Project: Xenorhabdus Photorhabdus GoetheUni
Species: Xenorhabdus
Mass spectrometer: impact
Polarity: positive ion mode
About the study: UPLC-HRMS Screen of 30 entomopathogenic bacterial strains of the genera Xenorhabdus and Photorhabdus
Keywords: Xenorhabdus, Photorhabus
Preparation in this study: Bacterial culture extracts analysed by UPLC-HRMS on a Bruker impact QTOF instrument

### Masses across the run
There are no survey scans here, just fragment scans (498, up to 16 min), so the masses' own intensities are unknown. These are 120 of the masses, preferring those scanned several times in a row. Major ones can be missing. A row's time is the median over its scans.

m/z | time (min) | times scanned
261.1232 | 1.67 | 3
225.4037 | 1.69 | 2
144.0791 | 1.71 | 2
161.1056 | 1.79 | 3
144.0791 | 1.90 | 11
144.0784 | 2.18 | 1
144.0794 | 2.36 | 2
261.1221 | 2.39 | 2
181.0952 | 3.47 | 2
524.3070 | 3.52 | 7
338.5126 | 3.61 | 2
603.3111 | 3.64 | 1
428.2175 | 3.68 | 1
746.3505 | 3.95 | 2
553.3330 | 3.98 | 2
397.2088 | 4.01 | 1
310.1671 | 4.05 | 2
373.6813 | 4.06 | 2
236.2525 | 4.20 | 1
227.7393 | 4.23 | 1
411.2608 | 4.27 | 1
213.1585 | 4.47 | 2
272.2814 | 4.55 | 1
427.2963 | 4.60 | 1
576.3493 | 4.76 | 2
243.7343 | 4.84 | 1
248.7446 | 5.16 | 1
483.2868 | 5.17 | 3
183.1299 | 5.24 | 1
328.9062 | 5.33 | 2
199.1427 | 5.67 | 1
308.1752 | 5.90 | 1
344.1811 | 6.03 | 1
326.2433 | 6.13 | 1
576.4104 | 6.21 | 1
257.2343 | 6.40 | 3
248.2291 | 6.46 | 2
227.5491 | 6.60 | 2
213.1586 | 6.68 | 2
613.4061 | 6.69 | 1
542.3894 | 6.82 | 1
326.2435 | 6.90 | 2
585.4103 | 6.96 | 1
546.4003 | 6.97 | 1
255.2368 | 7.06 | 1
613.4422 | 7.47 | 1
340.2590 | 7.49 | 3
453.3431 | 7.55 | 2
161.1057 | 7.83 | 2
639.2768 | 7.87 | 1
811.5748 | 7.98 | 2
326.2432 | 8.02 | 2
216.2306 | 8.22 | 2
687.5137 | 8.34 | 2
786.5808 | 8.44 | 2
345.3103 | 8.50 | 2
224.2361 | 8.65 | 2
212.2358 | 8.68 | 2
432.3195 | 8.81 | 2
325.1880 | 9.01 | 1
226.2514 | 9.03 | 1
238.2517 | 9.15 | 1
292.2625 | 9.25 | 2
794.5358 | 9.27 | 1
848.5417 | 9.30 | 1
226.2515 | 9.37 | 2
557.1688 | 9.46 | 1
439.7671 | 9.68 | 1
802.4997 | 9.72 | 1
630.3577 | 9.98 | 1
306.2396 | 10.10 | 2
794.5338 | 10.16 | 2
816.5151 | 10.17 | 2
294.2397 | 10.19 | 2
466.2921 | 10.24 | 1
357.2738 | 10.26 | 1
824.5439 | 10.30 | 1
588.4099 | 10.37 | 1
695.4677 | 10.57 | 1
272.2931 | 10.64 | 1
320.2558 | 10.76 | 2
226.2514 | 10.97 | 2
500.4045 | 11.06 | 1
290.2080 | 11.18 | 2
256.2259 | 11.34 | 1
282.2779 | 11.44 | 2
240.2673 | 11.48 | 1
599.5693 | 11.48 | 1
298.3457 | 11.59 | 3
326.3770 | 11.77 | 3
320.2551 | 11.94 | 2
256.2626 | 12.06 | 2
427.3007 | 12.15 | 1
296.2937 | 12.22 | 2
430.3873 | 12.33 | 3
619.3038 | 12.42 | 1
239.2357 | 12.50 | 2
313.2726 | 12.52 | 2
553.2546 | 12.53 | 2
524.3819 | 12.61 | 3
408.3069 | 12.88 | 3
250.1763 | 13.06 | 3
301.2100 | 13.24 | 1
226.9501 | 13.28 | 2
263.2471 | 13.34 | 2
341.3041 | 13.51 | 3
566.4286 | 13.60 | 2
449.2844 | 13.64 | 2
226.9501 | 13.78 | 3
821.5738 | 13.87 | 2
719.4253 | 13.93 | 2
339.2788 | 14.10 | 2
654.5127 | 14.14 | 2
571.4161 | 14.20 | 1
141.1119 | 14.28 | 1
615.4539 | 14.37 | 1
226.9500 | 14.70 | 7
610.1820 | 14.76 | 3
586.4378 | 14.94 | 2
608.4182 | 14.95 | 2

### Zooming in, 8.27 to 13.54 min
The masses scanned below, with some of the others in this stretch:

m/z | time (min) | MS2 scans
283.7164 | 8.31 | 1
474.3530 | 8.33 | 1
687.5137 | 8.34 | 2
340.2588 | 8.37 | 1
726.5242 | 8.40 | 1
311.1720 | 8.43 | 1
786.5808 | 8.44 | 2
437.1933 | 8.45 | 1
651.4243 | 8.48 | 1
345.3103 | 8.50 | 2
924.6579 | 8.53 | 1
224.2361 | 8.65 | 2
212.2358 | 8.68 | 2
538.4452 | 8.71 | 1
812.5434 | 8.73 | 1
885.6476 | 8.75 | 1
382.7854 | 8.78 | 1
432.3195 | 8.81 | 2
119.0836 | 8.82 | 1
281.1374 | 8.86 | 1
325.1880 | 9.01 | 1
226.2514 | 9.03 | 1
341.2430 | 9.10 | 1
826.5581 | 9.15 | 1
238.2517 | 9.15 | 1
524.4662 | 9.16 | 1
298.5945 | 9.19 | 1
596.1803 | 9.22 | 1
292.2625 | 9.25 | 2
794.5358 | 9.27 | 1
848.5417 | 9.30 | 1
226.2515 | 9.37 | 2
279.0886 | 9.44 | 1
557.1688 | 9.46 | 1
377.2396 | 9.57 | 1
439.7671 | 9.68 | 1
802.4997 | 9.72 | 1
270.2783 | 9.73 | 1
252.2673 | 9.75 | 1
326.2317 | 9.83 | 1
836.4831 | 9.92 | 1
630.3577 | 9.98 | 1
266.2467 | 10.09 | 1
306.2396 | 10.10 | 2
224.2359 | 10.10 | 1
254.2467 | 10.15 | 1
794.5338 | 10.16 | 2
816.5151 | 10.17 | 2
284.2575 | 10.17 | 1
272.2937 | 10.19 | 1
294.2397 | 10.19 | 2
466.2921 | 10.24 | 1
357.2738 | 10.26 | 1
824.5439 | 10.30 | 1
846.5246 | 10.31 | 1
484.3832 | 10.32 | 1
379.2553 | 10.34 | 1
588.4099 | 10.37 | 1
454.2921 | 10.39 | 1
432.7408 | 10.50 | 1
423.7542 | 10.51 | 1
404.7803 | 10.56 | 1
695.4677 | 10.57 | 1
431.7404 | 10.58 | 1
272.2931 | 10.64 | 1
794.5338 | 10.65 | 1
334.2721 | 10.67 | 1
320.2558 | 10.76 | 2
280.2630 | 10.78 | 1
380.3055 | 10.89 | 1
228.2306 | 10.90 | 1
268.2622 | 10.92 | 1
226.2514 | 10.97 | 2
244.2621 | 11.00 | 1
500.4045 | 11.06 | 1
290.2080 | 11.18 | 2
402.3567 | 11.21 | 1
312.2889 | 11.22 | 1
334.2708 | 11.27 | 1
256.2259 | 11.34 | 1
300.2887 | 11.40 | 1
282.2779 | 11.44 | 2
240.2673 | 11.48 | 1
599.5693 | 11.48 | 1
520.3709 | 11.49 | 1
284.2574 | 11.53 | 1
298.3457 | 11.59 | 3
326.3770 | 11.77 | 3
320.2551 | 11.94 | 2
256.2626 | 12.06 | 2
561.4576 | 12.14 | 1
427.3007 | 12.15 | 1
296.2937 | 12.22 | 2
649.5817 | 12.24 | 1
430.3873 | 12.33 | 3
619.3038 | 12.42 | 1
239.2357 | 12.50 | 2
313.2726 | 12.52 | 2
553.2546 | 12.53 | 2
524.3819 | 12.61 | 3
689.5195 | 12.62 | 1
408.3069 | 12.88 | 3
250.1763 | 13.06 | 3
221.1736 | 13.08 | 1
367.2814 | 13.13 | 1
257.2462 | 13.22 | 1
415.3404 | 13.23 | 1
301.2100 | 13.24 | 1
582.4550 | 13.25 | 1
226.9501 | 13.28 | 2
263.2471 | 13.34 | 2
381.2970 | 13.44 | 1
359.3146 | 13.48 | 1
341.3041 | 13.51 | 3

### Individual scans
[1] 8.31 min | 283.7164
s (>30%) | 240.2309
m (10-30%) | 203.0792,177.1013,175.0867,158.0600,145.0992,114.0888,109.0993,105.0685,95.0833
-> Unassigned.

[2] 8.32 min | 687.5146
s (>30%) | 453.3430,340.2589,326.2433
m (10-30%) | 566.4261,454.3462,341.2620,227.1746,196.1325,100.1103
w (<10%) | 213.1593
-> Likely formula C38H66N6O5 ([M+H]+, ion C38H67N6O5+). Likely class: Carboxylic acids and derivatives.
Structure candidates for C38H66N6O5 [M+H]+, most likely first:
- CC(C)C(NC(=O)C(C(C)C)N(C)C)C(=O)N(C)C(C(=O)N(C)C(C(=O)N(C)C(C(=O)NCCc1ccccc1)C(C)C)C(C)C)C(C)C (in silico), p=0.12
- CNC(CC(C)C)C(=O)NC(C(=O)N(C)C(C(=O)N(C)C(C(=O)N(C)C(C(=O)NCCc1ccccc1)C(C)C)C(C)C)C(C)C)C(C)C, p=0.10
- other, p=0.78
Peaks:
- 100.1103 C6H14N+
- 196.1325 C11H18NO2+

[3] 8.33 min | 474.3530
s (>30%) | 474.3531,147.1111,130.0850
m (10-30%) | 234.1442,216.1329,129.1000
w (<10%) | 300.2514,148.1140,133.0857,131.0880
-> Candidate ion formulas, none certain: C24H48N3O6+ 0.44.

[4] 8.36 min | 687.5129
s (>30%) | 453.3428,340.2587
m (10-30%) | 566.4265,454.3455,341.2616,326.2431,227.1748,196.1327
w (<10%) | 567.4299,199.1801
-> Likely formula C38H66N6O5 ([M+H]+, ion C38H67N6O5+).
Structure candidates for C38H66N6O5 [M+H]+, most likely first:
- CC(C)C(NC(=O)C(C(C)C)N(C)C)C(=O)N(C)C(C(=O)N(C)C(C(=O)N(C)C(C(=O)NCCc1ccccc1)C(C)C)C(C)C)C(C)C (in silico), p=0.12
- CNC(CC(C)C)C(=O)NC(C(=O)N(C)C(C(=O)N(C)C(C(=O)N(C)C(C(=O)NCCc1ccccc1)C(C)C)C(C)C)C(C)C)C(C)C, p=0.10
- other, p=0.78
Peaks:
- 196.1327 C11H18NO2+
- 199.1801 C11H23N2O+

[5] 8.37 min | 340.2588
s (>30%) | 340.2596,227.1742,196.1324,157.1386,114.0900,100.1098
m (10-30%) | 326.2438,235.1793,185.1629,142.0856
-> By mass alone: 100.1098 C6H14N+. Candidate ion formulas, none certain: C18H34N3O3+ 0.24.

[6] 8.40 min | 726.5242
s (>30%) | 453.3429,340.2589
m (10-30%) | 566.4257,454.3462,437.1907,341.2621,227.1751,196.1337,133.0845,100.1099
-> Ion formula probably C40H68N7O5+.
Structure candidates for C40H67N7O5 [M+H]+, most likely first:
- CNC(C(=O)N(C)C(C(=O)N(C)C(C(=O)N(C)C(C(=O)N(C)C(C(=O)NCCc1c[nH]c2ccccc12)C(C)C)C(C)C)C(C)C)C(C)C)C(C)C, p=0.08
- CC(C)C(NC(=O)C(C(C)C)N(C)C)C(=O)N(C)C(C(=O)N(C)C(C(=O)N(C)C(C(=O)NCCc1c[nH]c2ccccc12)C(C)C)C(C)C)C(C)C (in silico), p=0.04
- CNC(CC(C)C)C(=O)N(C)C(C(=O)NC(C(=O)N(C)C(C(=O)N(C)C(C(=O)NCCc1c[nH]c2ccccc12)C(C)C)C(C)C)C(C)C)C(C)C, p=0.03
- other, p=0.85
Peaks:
- 100.1099 C6H14N+

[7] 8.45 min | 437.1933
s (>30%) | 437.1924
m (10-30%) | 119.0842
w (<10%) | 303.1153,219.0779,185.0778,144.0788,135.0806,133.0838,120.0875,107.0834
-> Ion formula C24H30NaO6+; adduct and structure open. This ion alone may not settle the call.

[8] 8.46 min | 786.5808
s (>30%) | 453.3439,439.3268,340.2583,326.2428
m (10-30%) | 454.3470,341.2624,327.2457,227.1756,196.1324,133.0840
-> Ion formula probably C43H76N7O6+. This scan alone may not settle the call.
Structure candidates for C43H75N7O6 [M+H]+, most likely first:
- CNC(C(=O)NC(C(=O)N(C)C(C(=O)N(C)C(C(=O)N(C)C(C(=O)N(C)C(C(=O)NCCc1ccccc1)C(C)C)C(C)C)C(C)C)C(C)C)C(C)C)C(C)C, p=0.21
- CC(C)C(N)C(=O)N(C)C(C(=O)N(C)C(C(=O)N(C)C(C(=O)N(C)C(C(=O)N(C)C(C(=O)NCCc1ccccc1)C(C)C)C(C)C)C(C)C)C(C)C)C(C)C (in silico), p=0.03
- other, p=0.76
Peaks:
- 196.1324 C11H18NO2+
- 227.1756 C17H23+
- 453.3439 C29H45N2O2+

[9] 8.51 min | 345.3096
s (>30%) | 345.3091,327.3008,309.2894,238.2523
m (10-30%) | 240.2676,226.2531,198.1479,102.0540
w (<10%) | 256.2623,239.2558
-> Likely formula C19H40N2O3 ([M+H]+, ion C19H41N2O3+).
Peaks:
- 102.0540 C4H8NO2+
- 226.2531 C15H32N+
- 238.2523 C16H32N+
- 240.2676 C16H34N+
- 256.2623 C16H34NO+ (loss of C3H7NO2)
- 309.2894 C19H37N2O+ (loss of 2 H2O)
- 327.3008 C19H39N2O2+ (loss of H2O)
- 345.3091 C19H41N2O3+ (precursor)

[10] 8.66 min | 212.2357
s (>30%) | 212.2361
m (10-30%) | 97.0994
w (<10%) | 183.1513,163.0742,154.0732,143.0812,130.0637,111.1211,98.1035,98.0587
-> Ion formula probably C14H30N+.

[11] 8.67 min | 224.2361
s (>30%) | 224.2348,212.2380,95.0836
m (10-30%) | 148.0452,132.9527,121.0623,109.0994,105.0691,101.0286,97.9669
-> Ion formula probably C15H30N+.

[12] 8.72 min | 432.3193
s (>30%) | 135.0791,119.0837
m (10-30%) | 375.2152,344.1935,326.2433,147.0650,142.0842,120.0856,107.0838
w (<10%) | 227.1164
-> Candidate ion formulas, none certain: C25H42N3O3+ 0.10.

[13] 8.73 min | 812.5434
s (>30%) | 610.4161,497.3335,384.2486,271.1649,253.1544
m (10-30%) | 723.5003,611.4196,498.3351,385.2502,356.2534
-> Likely formula C40H73N7O10 ([M+H]+, ion C40H74N7O10+).

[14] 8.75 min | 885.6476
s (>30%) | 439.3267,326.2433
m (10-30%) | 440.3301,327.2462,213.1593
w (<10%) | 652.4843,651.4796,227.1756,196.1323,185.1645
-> Likely formula C48H84N8O7 ([M+H]+, ion C48H85N8O7+).
Structure candidates for C48H84N8O7 [M+H]+, most likely first:
- CNC(C(=O)NC(C(=O)N(C)C(C(=O)N(C)C(C(=O)NC(C(=O)N(C)C(C(=O)N(C)C(C(=O)NCCc1ccccc1)C(C)C)C(C)C)C(C)C)C(C)C)C(C)C)C(C)C)C(C)C, p=0.19
- CNC(C(=O)NC(C(=O)N(C)C(C(=O)N(C)C(C(=O)N(C)C(C(=O)NC(C(=O)N(C)C(C(=O)NCCc1ccccc1)C(C)C)C(C)C)C(C)C)C(C)C)C(C)C)C(C)C)C(C)C (in silico), p=0.16
- other, p=0.65
Peaks:
- 185.1645 C10H21N2O+
- 196.1323 C11H18NO2+
- 227.1756 C17H23+

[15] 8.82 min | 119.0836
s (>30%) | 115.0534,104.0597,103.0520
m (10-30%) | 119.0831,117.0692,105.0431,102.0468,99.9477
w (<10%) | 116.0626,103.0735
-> Ion formula probably C9H11+.
Peaks:
- 103.0520 C8H7+ (loss of CH4)
- 119.0831 C9H11+ (precursor)

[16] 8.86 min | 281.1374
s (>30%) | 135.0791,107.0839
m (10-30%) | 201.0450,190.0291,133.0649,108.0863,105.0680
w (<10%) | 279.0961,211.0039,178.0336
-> Ion formula probably C15H21O5+.
Peaks:
- 105.0680 C8H9+
- 107.0839 C8H11+
- 133.0649 C9H9O+
- 135.0791 C9H11O+

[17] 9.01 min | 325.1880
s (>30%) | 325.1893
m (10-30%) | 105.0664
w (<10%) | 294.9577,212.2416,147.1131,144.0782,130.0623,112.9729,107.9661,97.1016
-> By mass alone: 97.1016 C7H13+.

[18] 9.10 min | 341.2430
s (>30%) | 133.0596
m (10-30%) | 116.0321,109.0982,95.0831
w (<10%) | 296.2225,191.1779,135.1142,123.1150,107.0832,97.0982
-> Tentatively the lipid FA 14:1 amide of asparagine (C18H32N2O4, [M+H]+).
Peaks:
- 95.0831 C7H11+
- 107.0832 C8H11+
- 109.0982 C8H13+
- 116.0321 C4H6NO3+
- 123.1150 C9H15+
- 133.0596 C4H9N2O3+
- 135.1142 C10H15+
- 191.1779 C14H23+

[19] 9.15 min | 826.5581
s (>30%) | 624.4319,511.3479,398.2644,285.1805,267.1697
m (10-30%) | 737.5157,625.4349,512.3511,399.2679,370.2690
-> Likely formula C41H75N7O10 ([M+H]+, ion C41H76N7O10+). Likely class: Carboxylic acids and derivatives.
Structure candidates for C41H75N7O10 [M+H]+, most likely first:
- Taxlllaid F, CC(C)CCCC(=O)NC(C(=O)NC(C)C(=O)NC(CC(C)C)C(=O)NC(CC(C)C)C(=O)NC(CC(C)C)C(=O)NC(CC(C)C)C(=O)NC(C)C(=O)O)C(C)O, p=0.18
- other, p=0.82

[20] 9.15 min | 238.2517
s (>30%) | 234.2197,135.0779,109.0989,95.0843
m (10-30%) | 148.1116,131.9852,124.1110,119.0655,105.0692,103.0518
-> Ion formula probably C16H32N+. Some main peaks are unassigned, so the spectrum may be mixed.

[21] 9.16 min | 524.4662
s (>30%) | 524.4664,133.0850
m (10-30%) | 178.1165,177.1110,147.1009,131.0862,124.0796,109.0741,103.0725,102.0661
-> Unknown.

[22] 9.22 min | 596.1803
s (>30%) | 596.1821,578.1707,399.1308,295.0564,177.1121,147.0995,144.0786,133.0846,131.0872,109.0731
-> Neutral losses: H2O to 578.1707. Candidate ion formulas, none certain: C36H26N3O6+ 0.38.

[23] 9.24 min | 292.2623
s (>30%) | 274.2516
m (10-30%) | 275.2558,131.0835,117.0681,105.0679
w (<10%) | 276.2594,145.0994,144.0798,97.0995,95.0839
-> Likely formula C19H33NO ([M+H]+, ion C19H34NO+).
Peaks:
- 97.0995 C7H13+
- 105.0679 C8H9+
- 117.0681 C9H9+
- 131.0835 C10H11+
- 274.2516 C19H32N+ (loss of H2O)

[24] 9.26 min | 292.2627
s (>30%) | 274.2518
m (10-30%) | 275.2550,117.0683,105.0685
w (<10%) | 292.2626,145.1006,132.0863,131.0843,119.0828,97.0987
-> Likely formula C19H33NO ([M+H]+, ion C19H34NO+).
Peaks:
- 105.0685 C8H9+
- 117.0683 C9H9+
- 131.0843 C10H11+
- 274.2518 C19H32N+ (loss of H2O)
- 292.2626 C19H34NO+ (precursor)

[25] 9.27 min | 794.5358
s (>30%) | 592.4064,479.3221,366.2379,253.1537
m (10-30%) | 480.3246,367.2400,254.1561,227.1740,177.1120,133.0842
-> Likely formula C40H71N7O9 ([M+H]+, ion C40H72N7O9+).
Peaks:
- 227.1740 C12H23N2O2+

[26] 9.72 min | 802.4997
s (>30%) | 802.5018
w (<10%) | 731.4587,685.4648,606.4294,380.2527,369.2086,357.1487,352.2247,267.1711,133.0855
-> Likely formula C39H69N7O9 ([M+Na]+, ion C39H69N7NaO9+). This ion alone may not settle the call.

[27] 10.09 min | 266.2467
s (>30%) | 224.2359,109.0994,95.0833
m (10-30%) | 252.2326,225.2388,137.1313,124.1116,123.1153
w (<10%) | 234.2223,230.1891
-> Ion formula C17H32NO+; adduct and structure open.
Peaks:
- 95.0833 C7H11+
- 109.0994 C8H13+
- 123.1153 C9H15+
- 124.1116 C8H14N+
- 137.1313 C10H17+
- 224.2359 C15H30N+ (loss of C2H2O)

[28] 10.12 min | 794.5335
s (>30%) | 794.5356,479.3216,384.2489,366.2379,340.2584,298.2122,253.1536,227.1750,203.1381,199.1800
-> Ion formula C40H72N7O9+; adduct and structure open. Likely class: Peptidomimetics.
Peaks:
- 199.1800 C11H23N2O+
- 203.1381 C9H19N2O3+
- 794.5356 C40H72N7O9+ (precursor)

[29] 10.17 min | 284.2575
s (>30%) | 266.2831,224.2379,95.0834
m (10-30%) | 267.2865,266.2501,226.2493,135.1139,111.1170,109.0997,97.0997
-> Ion formula C17H34NO2+; adduct and structure open.
Peaks:
- 95.0834 C7H11+
- 97.0997 C7H13+
- 109.0997 C8H13+
- 111.1170 C8H15+
- 135.1139 C10H15+
- 226.2493 C15H32N+ (loss of C2H2O2)

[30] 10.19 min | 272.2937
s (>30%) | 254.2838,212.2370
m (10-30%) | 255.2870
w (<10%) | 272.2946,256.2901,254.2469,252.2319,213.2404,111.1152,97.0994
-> Likely formula C17H37NO ([M+H]+, ion C17H38NO+).
Peaks:
- 97.0994 C7H13+
- 212.2370 C14H30N+ (loss of C3H8O)
- 254.2838 C17H36N+ (loss of H2O)
- 272.2946 C17H38NO+ (precursor)

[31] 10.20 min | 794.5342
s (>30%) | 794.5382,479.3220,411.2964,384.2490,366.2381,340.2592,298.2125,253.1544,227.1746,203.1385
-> Ion formula C40H72N7O9+; adduct and structure open. Likely class: Peptidomimetics.
Peaks:
- 203.1385 C9H19N2O3+
- 794.5382 C40H72N7O9+ (precursor)

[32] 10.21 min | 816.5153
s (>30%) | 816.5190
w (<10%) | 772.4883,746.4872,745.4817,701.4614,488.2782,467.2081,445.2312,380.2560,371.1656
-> Likely Taxlllaid C, CC(C)CCC(=O)NC1C(=O)NC(C)C(=O)NC(CC(C)C)C(=O)NC(CC(C)C)C(=O)NC(CC(C)C)C(=O)NC(CC(C)C)C(=O)NC(C)C(=O)OC1C or a close isomer (C40H71N7O9, [M+Na]+). Likely class: Peptidomimetics. This ion alone may not settle the call.

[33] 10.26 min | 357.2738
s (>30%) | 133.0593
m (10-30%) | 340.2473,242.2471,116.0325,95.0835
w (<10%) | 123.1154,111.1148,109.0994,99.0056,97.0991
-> Likely formula C19H36N2O4 ([M+H]+, ion C19H37N2O4+). Likely class: Carboxylic acids and derivatives.
Peaks:
- 95.0835 C7H11+
- 97.0991 C7H13+
- 99.0056 C4H3O3+
- 109.0994 C8H13+
- 111.1148 C8H15+
- 116.0325 C4H6NO3+
- 123.1154 C9H15+
- 133.0593 C4H9N2O3+
- 242.2471 C15H32NO+
- 340.2473 C19H34NO4+ (loss of NH3)

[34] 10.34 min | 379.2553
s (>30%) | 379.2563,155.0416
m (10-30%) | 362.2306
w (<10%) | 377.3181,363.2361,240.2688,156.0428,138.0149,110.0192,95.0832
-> Elutes with scan 33, and together they fit one molecule, C19H36N2O4, as [M+H]+ there and [M+Na]+ here. The ion is then C19H36N2NaO4+.
Structure candidates for C19H36N2O4 [M+Na]+, most likely first:
- 4-amino-4-oxo-2-(pentadecanoylamino)butanoic acid, CCCCCCCCCCCCCCC(=O)NC(CC(N)=O)C(=O)O (in silico), p=0.09
- other, p=0.91
Peaks:
- 138.0149 C4H5NNaO3+
- 379.2563 C19H36N2NaO4+ (precursor)

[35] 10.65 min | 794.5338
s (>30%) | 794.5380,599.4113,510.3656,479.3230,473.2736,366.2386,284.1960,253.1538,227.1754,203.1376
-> Likely formula C40H71N7O9 ([M+H]+, ion C40H72N7O9+). Likely class: Peptidomimetics.
Peaks:
- 203.1376 C9H19N2O3+
- 794.5380 C40H72N7O9+ (precursor)

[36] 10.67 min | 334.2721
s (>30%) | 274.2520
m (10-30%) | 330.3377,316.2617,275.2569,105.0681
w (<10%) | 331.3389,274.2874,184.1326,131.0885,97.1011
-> Likely formula C21H35NO2 ([M+H]+, ion C21H36NO2+). Likely class: Benzene and substituted derivatives.
Peaks:
- 97.1011 C7H13+
- 105.0681 C8H9+
- 184.1326 C10H18NO2+
- 274.2520 C19H32N+ (loss of C2H4O2)
- 316.2617 C21H34NO+ (loss of H2O)

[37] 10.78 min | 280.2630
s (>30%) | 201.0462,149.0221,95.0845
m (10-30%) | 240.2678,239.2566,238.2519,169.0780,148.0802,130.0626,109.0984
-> Ion formula probably C18H34NO+. This scan alone may not settle the call. Some main peaks are unassigned, so the spectrum may be mixed.

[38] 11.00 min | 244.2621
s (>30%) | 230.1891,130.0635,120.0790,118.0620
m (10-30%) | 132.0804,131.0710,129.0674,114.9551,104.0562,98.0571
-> Ion formula probably C15H34NO+. This ion alone may not settle the call. Some main peaks are unassigned, so the spectrum may be mixed.

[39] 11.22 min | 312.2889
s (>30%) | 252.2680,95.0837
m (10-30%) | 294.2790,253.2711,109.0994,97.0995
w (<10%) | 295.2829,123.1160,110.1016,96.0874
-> Ion formula probably C19H38NO2+.
Peaks:
- 95.0837 C7H11+
- 97.0995 C7H13+
- 109.0994 C8H13+
- 123.1160 C9H15+
- 252.2680 C17H34N+ (loss of C2H4O2)
- 294.2790 C19H36NO+ (loss of H2O)

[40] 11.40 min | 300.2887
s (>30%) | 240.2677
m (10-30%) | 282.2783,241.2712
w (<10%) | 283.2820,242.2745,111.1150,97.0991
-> Likely formula C18H37NO2 ([M+H]+, ion C18H38NO2+).
Structure candidates for C18H37NO2 [M+H]+, most likely first:
- N-[(2S,3R)-3-hydroxyhexadecan-2-yl]acetamide, CCCCCCCCCCCCCC(O)C(C)NC(C)=O, p=0.22
- N-(16-hydroxyhexadecyl)acetamide, CC(=O)NCCCCCCCCCCCCCCCCO, p=0.18
- N-(2-hydroxyhexadecan-6-yl)acetamide, CCCCCCCCCCC(CCCC(C)O)NC(C)=O, p=0.03
- other, p=0.57
Peaks:
- 97.0991 C7H13+
- 240.2677 C16H34N+ (loss of C2H4O2)
- 282.2783 C18H36NO+ (loss of H2O)

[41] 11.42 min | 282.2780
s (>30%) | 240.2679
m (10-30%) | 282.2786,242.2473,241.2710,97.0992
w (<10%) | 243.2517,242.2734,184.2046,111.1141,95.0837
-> Appears at about the same time as scan 40, and together they fit one molecule, C18H37NO2, as [M+H]+ there and [M+H-H2O]+ here. That would make the ion C18H36NO+.
Structure candidates for C18H35NO [M+H]+, most likely first:
- CCCCCCC=CCCCCCCCCNC(C)=O (in silico), p=0.16
- other, p=0.84
Peaks:
- 97.0992 C7H13+
- 111.1141 C8H15+
- 240.2679 C16H34N+ (loss of C2H2O)
- 242.2473 C15H32NO+ (loss of C3H4)
- 282.2786 C18H36NO+ (precursor)

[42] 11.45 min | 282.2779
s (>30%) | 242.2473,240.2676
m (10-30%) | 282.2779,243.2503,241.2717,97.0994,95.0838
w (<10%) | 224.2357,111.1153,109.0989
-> Appears at about the same time as scan 40, and together they fit one molecule, C18H37NO2, as [M+H]+ there and [M+H-H2O]+ here. That would make the ion C18H36NO+.
Peaks:
- 95.0838 C7H11+
- 97.0994 C7H13+
- 109.0989 C8H13+
- 224.2357 C15H30N+ (loss of C3H6O)
- 240.2676 C16H34N+ (loss of C2H2O)
- 242.2473 C15H32NO+ (loss of C3H4)
- 282.2779 C18H36NO+ (precursor)

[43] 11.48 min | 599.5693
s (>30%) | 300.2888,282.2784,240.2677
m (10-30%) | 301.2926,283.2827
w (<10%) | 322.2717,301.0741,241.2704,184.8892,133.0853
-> Appears at about the same time as scan 40, and the two masses fit one molecule, C18H37NO2, as [M+H]+ there and [2M+H]+ here. From this scan alone: The ion at 300.2888 would be the monomer if this is a proton-bound dimer. Candidate ion formulas, none certain: C36H75N2O4+ 0.53. Under C36H75N2O4+: peaks explained: 322.2717 C20H36NO2+, 300.2888 C18H38NO2+, 282.2784 C18H36NO+, 240.2677 C16H34N+.

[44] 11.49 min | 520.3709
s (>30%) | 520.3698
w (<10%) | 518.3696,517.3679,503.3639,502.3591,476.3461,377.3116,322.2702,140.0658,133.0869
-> Neutral losses: H2O to 502.3591. Candidate ion formulas, none certain: C29H50N3O5+ 0.49.

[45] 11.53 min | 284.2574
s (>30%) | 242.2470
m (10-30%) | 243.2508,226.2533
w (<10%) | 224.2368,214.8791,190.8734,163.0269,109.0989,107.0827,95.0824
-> Likely formula C17H33NO2 ([M+H]+, ion C17H34NO2+).
Peaks:
- 107.0827 C8H11+
- 109.0989 C8H13+
- 224.2368 C15H30N+ (loss of C2H4O2)
- 242.2470 C15H32NO+ (loss of C2H2O)

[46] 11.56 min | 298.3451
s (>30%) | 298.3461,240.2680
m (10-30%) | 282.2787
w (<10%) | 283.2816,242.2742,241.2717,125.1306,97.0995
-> Ion formula C20H44N+; adduct and structure open. Likely class: Organonitrogen compounds.
Structure candidates, most likely first:
- Dymanthine, CCCCCCCCCCCCCCCCCCN(C)C as [M+H]+, p=0.14
- tributyl(octyl)azanium, CCCCCCCC[N+](CCCC)(CCCC)CCCC as [M]+, p=0.03
- other, p=0.83
Peaks:
- 97.0995 C7H13+
- 240.2680 C16H34N+ (loss of C4H10)
- 298.3461 C20H44N+ (precursor)

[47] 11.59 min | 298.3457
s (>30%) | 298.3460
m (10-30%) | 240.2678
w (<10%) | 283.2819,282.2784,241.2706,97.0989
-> Ion formula C20H44N+; adduct and structure open. Likely class: Organonitrogen compounds.
Structure candidates, most likely first:
- Dymanthine, CCCCCCCCCCCCCCCCCCN(C)C as [M+H]+, p=0.14
- tributyl(octyl)azanium, CCCCCCCC[N+](CCCC)(CCCC)CCCC as [M]+, p=0.03
- other, p=0.83
Peaks:
- 97.0989 C7H13+
- 240.2678 C16H34N+ (loss of C4H10)
- 298.3460 C20H44N+ (precursor)

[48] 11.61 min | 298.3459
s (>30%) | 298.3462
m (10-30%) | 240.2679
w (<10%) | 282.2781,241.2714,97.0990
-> Ion formula C20H44N+; adduct and structure open. Likely class: Organonitrogen compounds.
Structure candidates, most likely first:
- Dymanthine, CCCCCCCCCCCCCCCCCCN(C)C as [M+H]+, p=0.14
- tributyl(octyl)azanium, CCCCCCCC[N+](CCCC)(CCCC)CCCC as [M]+, p=0.03
- other, p=0.83
Peaks:
- 97.0990 C7H13+
- 240.2679 C16H34N+ (loss of C4H10)
- 298.3462 C20H44N+ (precursor)

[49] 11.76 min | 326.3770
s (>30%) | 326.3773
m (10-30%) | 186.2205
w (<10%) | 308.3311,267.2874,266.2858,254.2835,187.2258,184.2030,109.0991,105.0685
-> [M]+ of C22H48N: Didecyl-dimethylammonium, CCCCCCCCCC[N+](C)(C)CCCCCCCCCC, or an isomer much like it. Likely class: Organonitrogen compounds.
Structure candidates for C22H48N [M]+, most likely first:
- Didecyl-dimethylammonium, CCCCCCCCCC[N+](C)(C)CCCCCCCCCC, p=0.39
- other, p=0.61
Peaks:
- 184.2030 C12H26N+
- 186.2205 C12H28N+
- 254.2835 C17H36N+ (loss of C5H12)
- 326.3773 C22H48N+ (precursor)

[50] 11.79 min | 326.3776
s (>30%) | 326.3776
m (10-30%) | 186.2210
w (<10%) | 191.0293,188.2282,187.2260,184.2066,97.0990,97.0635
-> [M]+ of C22H48N: Didecyl-dimethylammonium, CCCCCCCCCC[N+](C)(C)CCCCCCCCCC, or an isomer much like it. Likely class: Organonitrogen compounds.
Peaks:
- 186.2210 C12H28N+
- 326.3776 C22H48N+ (precursor)

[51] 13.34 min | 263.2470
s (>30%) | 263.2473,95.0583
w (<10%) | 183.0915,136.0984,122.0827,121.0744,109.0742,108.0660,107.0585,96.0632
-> Likely formula C17H30N2 ([M+H]+, ion C17H31N2+).
Peaks:
- 95.0583 C5H7N2+
- 107.0585 C6H7N2+
- 121.0744 C7H9N2+
- 263.2473 C17H31N2+ (precursor)

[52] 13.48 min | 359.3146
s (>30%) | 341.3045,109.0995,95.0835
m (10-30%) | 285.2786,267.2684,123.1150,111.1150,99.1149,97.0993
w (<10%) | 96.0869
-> [M+H]+ of MG 18:0, C21H42O4.
Peaks:
- 95.0835 C7H11+
- 97.0993 C7H13+
- 99.1149 C7H15+
- 109.0995 C8H13+
- 111.1150 C8H15+
- 123.1150 C9H15+
- 267.2684 C18H35O+ (loss of C3H8O3)
- 285.2786 C18H37O2+ (loss of C3H6O2)
- 341.3045 C21H41O3+ (loss of H2O)

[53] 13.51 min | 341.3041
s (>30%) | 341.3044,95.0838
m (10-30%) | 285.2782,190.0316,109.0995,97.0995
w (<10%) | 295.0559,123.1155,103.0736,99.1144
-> Appears at about the same time as scan 52, and the two masses fit one molecule, C21H42O4, as [M+H]+ there and [M+H-H2O]+ here. The ion is then C21H41O3+.
Structure candidates for C21H40O3 [M+H]+, most likely first:
- Glycidyl stearate, CCCCCCCCCCCCCCCCCC(=O)OCC1CO1, p=0.10
- other, p=0.90
Peaks:
- 95.0838 C7H11+
- 97.0995 C7H13+
- 99.1144 C7H15+
- 103.0736 C5H11O2+
- 109.0995 C8H13+
- 123.1155 C9H15+
- 285.2782 C18H37O2+ (loss of C3H4O)
- 341.3044 C21H41O3+ (precursor)

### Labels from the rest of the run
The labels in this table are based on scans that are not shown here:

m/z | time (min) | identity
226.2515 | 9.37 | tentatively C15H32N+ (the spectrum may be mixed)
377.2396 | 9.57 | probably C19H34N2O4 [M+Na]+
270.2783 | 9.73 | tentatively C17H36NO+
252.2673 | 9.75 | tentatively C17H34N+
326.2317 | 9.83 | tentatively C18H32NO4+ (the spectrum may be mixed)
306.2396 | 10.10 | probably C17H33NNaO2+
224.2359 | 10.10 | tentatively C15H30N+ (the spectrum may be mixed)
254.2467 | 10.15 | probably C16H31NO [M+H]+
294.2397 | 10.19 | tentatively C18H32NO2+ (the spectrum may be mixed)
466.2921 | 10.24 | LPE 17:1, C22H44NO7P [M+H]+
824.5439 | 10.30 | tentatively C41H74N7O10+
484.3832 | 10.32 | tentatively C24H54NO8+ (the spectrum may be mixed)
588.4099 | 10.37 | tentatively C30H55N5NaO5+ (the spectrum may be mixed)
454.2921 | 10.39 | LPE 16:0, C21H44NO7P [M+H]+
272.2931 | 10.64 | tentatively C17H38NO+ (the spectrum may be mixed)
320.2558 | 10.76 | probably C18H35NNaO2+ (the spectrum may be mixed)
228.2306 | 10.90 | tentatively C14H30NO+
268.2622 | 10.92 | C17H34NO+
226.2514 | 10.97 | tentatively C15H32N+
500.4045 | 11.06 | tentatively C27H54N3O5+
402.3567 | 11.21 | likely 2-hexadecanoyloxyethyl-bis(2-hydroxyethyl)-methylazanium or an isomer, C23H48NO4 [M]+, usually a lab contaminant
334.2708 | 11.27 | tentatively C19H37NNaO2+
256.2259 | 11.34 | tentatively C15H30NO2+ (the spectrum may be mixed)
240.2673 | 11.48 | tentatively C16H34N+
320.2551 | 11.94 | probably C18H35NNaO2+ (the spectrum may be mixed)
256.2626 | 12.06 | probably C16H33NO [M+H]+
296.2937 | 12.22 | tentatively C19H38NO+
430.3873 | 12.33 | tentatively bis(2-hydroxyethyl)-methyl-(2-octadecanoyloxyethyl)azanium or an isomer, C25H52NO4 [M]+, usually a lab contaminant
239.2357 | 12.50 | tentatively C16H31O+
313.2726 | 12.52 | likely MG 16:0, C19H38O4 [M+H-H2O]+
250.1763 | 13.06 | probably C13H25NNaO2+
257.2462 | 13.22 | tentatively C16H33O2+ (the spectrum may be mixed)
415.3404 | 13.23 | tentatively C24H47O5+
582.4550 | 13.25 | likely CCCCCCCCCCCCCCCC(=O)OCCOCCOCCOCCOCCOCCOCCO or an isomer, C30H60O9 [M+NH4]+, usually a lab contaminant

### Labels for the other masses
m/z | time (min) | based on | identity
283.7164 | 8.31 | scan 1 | unknown
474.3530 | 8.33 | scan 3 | unknown
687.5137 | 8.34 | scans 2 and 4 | probably C38H66N6O5 [M+H]+
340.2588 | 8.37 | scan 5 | unknown
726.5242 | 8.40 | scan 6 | tentatively C40H68N7O5+
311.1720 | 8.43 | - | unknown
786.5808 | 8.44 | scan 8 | tentatively C43H76N7O6+
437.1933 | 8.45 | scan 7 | probably C24H30NaO6+
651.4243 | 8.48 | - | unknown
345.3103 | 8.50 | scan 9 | probably C19H40N2O3 [M+H]+
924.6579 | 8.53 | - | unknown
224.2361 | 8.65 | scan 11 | tentatively C15H30N+
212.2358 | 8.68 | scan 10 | tentatively C14H30N+
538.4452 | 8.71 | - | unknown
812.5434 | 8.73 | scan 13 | probably C40H73N7O10 [M+H]+
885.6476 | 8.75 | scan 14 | probably C48H84N8O7 [M+H]+
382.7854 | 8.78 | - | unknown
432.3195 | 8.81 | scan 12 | unknown
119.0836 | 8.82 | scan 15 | tentatively C9H11+
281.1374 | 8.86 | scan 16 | tentatively C15H21O5+
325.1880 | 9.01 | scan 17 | unknown
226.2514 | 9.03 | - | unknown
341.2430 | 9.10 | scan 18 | tentatively FA 14:1 amide of asparagine, C18H32N2O4 [M+H]+
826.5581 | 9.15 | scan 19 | probably C41H75N7O10 [M+H]+
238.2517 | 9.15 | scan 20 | tentatively C16H32N+ (the spectrum may be mixed)
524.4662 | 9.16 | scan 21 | unknown
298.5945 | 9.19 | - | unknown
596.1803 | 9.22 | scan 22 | unknown
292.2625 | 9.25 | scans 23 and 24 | probably C19H33NO [M+H]+
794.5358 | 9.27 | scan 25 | probably C40H71N7O9 [M+H]+
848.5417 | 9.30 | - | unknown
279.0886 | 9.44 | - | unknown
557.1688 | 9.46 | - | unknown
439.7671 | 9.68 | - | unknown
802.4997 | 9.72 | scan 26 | probably C39H69N7O9 [M+Na]+
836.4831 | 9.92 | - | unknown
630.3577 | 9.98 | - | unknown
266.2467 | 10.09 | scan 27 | C17H32NO+
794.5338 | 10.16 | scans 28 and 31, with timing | probably [M+H]+ of the molecule that gives 816.5151 (likely Taxlllaid C or an isomer)
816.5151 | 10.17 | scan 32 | likely Taxlllaid C or an isomer, C40H71N7O9 [M+Na]+
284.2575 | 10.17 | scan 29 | C17H34NO2+
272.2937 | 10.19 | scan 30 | probably C17H37NO [M+H]+
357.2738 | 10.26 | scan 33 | probably C19H36N2O4 [M+H]+
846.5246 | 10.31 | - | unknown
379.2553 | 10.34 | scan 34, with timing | probably [M+Na]+ of the molecule that gives 357.2738 (C19H36N2O4)
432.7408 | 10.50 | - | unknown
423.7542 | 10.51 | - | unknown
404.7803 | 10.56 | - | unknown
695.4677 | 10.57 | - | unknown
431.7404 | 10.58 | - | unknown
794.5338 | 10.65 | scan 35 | probably C40H71N7O9 [M+H]+
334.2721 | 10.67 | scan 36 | probably C21H35NO2 [M+H]+
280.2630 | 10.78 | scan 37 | tentatively C18H34NO+ (the spectrum may be mixed)
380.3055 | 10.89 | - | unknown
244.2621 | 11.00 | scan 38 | tentatively C15H34NO+ (the spectrum may be mixed)
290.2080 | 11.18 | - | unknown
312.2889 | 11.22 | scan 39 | tentatively C19H38NO2+
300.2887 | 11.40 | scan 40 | probably C18H37NO2 [M+H]+
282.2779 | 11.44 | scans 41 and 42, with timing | probably [M+H-H2O]+ of the molecule that gives 300.2887 (C18H37NO2)
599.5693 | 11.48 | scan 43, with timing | probably [2M+H]+ of the molecule that gives 300.2887 (C18H37NO2)
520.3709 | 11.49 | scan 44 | unknown
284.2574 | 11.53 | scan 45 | probably C17H33NO2 [M+H]+
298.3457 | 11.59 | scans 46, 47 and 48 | C20H44N+
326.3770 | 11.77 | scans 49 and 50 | Didecyl-dimethylammonium or an isomer, C22H48N [M]+, usually a lab contaminant
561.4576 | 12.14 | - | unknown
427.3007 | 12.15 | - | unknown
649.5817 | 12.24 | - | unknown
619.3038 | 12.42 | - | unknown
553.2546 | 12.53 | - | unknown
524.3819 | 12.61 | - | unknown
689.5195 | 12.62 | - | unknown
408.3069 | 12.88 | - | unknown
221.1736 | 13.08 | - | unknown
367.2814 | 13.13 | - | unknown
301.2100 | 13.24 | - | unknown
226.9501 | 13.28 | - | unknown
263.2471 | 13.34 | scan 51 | probably C17H30N2 [M+H]+
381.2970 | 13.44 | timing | probably [M+Na]+ of the molecule that gives 359.3146 (MG 18:0)
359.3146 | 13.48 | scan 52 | MG 18:0, C21H42O4 [M+H]+
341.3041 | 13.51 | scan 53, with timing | probably [M+H-H2O]+ of the molecule that gives 359.3146 (MG 18:0)

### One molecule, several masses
- At 10.17 min, 2 masses probably come from one molecule, likely Taxlllaid C or an isomer (C40H71N7O9): 816.5151 [M+Na]+ and 794.5338 [M+H]+.
- At 10.26 min, 2 masses probably come from one molecule, C19H36N2O4: 357.2738 [M+H]+ and 379.2553 [M+Na]+.
- At 11.40 min, 3 masses probably come from one molecule, C18H37NO2: 300.2887 [M+H]+, 282.2779 [M+H-H2O]+ and 599.5693 [2M+H]+.
- At 13.48 min, 3 masses probably come from one molecule, MG 18:0 (C21H42O4): 359.3146 [M+H]+, 381.2970 [M+Na]+ and 341.3041 [M+H-H2O]+.